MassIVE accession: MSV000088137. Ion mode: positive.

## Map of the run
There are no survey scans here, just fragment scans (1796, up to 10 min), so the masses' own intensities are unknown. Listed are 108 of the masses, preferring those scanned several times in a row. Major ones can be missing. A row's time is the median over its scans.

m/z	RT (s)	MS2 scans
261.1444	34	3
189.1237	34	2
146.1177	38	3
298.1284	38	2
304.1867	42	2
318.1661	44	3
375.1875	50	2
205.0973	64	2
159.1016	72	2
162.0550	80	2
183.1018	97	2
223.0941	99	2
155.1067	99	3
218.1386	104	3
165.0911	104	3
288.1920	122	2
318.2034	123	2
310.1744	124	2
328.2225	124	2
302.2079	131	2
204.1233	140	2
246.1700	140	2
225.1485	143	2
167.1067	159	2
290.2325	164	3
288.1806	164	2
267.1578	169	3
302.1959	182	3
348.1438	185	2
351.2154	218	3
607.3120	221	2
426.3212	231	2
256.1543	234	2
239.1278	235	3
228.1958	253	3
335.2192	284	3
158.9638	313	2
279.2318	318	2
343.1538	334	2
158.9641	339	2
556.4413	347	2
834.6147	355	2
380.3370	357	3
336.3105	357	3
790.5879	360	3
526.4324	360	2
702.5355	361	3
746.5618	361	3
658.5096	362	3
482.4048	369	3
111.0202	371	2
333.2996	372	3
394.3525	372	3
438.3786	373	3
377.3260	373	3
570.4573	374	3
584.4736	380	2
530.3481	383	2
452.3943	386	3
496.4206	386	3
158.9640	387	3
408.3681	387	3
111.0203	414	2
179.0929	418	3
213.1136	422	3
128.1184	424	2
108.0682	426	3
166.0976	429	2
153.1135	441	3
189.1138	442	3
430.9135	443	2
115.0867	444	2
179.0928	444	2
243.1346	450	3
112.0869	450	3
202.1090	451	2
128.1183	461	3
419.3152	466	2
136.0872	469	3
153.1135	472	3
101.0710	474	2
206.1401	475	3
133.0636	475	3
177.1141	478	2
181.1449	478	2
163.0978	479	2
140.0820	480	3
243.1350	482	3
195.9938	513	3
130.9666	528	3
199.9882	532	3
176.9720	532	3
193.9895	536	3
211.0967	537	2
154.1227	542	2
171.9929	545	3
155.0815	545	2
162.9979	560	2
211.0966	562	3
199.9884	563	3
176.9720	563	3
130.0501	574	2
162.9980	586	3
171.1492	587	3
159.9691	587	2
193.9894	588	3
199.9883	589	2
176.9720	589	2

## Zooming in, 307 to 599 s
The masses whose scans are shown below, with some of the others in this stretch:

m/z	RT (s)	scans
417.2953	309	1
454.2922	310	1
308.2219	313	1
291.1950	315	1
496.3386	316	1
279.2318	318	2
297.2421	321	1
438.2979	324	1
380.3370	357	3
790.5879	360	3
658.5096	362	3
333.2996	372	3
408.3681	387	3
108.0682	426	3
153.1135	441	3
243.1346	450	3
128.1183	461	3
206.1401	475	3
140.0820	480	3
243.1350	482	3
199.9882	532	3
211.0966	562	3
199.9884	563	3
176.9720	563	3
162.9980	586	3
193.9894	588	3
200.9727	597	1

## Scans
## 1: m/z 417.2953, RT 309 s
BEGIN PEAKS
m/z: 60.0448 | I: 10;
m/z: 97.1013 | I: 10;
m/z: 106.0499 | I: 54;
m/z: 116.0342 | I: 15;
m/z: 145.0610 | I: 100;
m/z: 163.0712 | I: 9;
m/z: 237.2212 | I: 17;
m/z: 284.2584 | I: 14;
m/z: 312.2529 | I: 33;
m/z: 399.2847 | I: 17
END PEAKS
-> Likely formula C21H40N2O6 ([M+H]+, ion C21H41N2O6+). Class: Carboxylic acids and derivatives.
Possible structures for C21H40N2O6 [M+H]+ (probability):
CCCCCCCCCCCCCC(O)CC(=O)NCC(=O)NC(CO)C(=O)O (in silico): 15%
CC(C)CCCCCCCCCCC(O)CC(=O)NCC(=O)NC(CO)C(=O)O (in silico): 6%
something else: 79%
Annotated peaks:
m/z 399.2847 C21H39N2O5+ (loss of H2O)
m/z 312.2529 C18H34NO3+
m/z 284.2584 C17H34NO2+
m/z 237.2212 C16H29O+
m/z 163.0712 C5H11N2O4+
m/z 145.0610 C5H9N2O3+
m/z 116.0342 C4H6NO3+
m/z 106.0499 C3H8NO3+
m/z 97.1013 C7H13+
m/z 60.0448 C2H6NO+

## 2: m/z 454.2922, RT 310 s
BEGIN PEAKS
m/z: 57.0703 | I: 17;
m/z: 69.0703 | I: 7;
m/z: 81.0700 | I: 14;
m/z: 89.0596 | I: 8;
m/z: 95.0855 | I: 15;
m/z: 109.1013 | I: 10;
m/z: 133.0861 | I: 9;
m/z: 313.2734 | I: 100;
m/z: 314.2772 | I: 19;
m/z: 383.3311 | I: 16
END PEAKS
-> LPE 16:0, C21H44NO7P, [M+H]+; lysophosphatidylethanolamine by its class-specific fragments.
Annotated peaks:
m/z 313.2734 C19H37O3+
m/z 133.0861 C6H13O3+
m/z 109.1013 C8H13+
m/z 95.0855 C7H11+
m/z 89.0596 C4H9O2+
m/z 81.0700 C6H9+
m/z 69.0703 C5H9+
m/z 57.0703 C4H9+

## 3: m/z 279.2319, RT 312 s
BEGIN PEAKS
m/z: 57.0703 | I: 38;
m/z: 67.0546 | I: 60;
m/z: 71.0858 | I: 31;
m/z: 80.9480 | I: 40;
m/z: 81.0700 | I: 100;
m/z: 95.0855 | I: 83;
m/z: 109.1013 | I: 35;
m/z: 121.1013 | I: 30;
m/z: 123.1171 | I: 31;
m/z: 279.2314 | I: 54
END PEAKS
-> Composition C18H31O2+; not identified further. Class: Fatty Acyls.
Annotated peaks:
m/z 279.2314 C18H31O2+ (precursor)
m/z 123.1171 C9H15+
m/z 121.1013 C9H13+
m/z 109.1013 C8H13+
m/z 95.0855 C7H11+
m/z 81.0700 C6H9+
m/z 71.0858 C5H11+
m/z 67.0546 C5H7+
m/z 57.0703 C4H9+

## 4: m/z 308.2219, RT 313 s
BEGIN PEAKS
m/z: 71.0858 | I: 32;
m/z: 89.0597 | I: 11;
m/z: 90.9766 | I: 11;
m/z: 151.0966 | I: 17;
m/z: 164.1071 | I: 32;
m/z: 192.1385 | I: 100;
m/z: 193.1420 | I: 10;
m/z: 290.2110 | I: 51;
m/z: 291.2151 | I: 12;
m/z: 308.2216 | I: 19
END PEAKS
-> Composition C18H30NO3+; not identified further.
Annotated peaks:
m/z 308.2216 C18H30NO3+ (precursor)
m/z 290.2110 C18H28NO2+ (loss of H2O)
m/z 192.1385 C12H18NO+
m/z 164.1071 C10H14NO+
m/z 71.0858 C5H11+

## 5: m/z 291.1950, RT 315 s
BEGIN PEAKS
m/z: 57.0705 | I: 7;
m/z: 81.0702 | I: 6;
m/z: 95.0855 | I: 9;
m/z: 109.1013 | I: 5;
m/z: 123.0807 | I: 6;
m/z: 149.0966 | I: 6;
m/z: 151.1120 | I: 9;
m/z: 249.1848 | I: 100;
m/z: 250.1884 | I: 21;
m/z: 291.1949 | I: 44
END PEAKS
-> Composition C18H27O3+; not identified further.
Possible structures for C18H26O3 [M+H]+ (probability):
Inocoterone acetate, CCC1=C2CCC3(C)C(OC(C)=O)CCC3C2CCC1=O: 39%
something else: 61%
Annotated peaks:
m/z 291.1949 C18H27O3+ (precursor)
m/z 249.1848 C16H25O2+ (loss of C2H2O)
m/z 151.1120 C10H15O+
m/z 149.0966 C10H13O+
m/z 123.0807 C8H11O+
m/z 109.1013 C8H13+
m/z 95.0855 C7H11+
m/z 81.0702 C6H9+
m/z 57.0705 C4H9+

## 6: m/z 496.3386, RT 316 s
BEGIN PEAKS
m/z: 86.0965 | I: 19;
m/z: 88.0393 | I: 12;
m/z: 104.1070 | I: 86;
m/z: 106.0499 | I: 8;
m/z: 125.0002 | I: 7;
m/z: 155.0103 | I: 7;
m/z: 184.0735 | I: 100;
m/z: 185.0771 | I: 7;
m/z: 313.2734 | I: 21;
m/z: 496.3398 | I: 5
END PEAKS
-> Level 3: LPC 16:0 | C24H50NO7P | [M+H]+.
Annotated peaks:
m/z 496.3398 C24H51NO7P+ (precursor)
m/z 313.2734 C19H37O3+
m/z 184.0735 C5H15NO4P+
m/z 155.0103 C3H8O5P+
m/z 125.0002 C2H6O4P+
m/z 106.0499 C3H8NO3+
m/z 104.1070 C5H14NO+
m/z 88.0393 C3H6NO2+
m/z 86.0965 C5H12N+

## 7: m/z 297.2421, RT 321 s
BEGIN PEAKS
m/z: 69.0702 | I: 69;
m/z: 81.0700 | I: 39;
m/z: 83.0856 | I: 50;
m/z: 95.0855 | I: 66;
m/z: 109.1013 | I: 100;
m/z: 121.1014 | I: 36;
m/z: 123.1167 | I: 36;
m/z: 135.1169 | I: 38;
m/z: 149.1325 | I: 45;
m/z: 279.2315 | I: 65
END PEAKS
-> Composition C18H33O3+; not identified further.
Annotated peaks:
m/z 279.2315 C18H31O2+ (loss of H2O)
m/z 149.1325 C11H17+
m/z 135.1169 C10H15+
m/z 123.1167 C9H15+
m/z 121.1014 C9H13+
m/z 109.1013 C8H13+
m/z 95.0855 C7H11+
m/z 83.0856 C6H11+
m/z 81.0700 C6H9+
m/z 69.0702 C5H9+

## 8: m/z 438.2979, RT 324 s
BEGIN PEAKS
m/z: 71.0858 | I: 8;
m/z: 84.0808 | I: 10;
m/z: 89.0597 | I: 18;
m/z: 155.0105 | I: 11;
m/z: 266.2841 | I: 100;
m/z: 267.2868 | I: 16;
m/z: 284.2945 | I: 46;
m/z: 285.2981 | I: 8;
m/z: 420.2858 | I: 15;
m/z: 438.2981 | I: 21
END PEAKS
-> Tentative: LPE O-16:1 (C21H44NO6P, [M+H]+). Double-bond position and branching are not determined.
Annotated peaks:
m/z 438.2981 C21H45NO6P+ (precursor)
m/z 284.2945 C18H38NO+
m/z 266.2841 C18H36N+
m/z 155.0105 C3H8O5P+
m/z 84.0808 C5H10N+

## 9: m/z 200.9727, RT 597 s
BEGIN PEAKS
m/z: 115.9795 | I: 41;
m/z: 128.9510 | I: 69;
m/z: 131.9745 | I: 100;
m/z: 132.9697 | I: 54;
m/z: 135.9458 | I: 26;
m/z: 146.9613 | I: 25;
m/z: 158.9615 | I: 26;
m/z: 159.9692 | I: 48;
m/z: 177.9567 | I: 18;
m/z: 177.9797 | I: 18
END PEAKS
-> Reads as iron adduct ion (FeC5H7NO4+).

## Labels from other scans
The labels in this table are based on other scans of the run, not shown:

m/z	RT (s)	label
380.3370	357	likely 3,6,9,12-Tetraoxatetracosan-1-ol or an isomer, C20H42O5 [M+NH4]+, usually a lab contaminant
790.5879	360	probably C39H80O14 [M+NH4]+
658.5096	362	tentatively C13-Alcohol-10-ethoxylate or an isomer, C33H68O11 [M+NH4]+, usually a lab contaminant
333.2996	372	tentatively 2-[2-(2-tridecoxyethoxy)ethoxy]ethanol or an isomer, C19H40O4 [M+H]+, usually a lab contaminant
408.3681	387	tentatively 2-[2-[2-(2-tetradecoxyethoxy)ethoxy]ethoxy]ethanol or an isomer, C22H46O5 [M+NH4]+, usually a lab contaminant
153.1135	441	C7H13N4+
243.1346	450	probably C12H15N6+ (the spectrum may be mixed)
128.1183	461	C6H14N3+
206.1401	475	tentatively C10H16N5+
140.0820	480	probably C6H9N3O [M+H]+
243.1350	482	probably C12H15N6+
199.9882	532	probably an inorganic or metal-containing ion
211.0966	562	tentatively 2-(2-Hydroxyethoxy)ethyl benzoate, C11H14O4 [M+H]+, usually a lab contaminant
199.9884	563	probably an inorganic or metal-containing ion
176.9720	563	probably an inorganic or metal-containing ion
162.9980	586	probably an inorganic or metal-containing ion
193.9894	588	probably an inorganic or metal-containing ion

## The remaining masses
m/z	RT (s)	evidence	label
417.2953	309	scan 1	probably C21H40N2O6 [M+H]+
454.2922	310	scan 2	LPE 16:0, C21H44NO7P [M+H]+
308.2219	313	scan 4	C18H30NO3+
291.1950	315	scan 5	C18H27O3+
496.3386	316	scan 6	LPC 16:0, C24H50NO7P [M+H]+
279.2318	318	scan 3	C18H31O2+
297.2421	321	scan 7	C18H33O3+
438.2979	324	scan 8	tentatively LPE O-16:1 or an isomer, C21H44NO6P [M+H]+
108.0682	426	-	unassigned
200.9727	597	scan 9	probably an iron adduct ion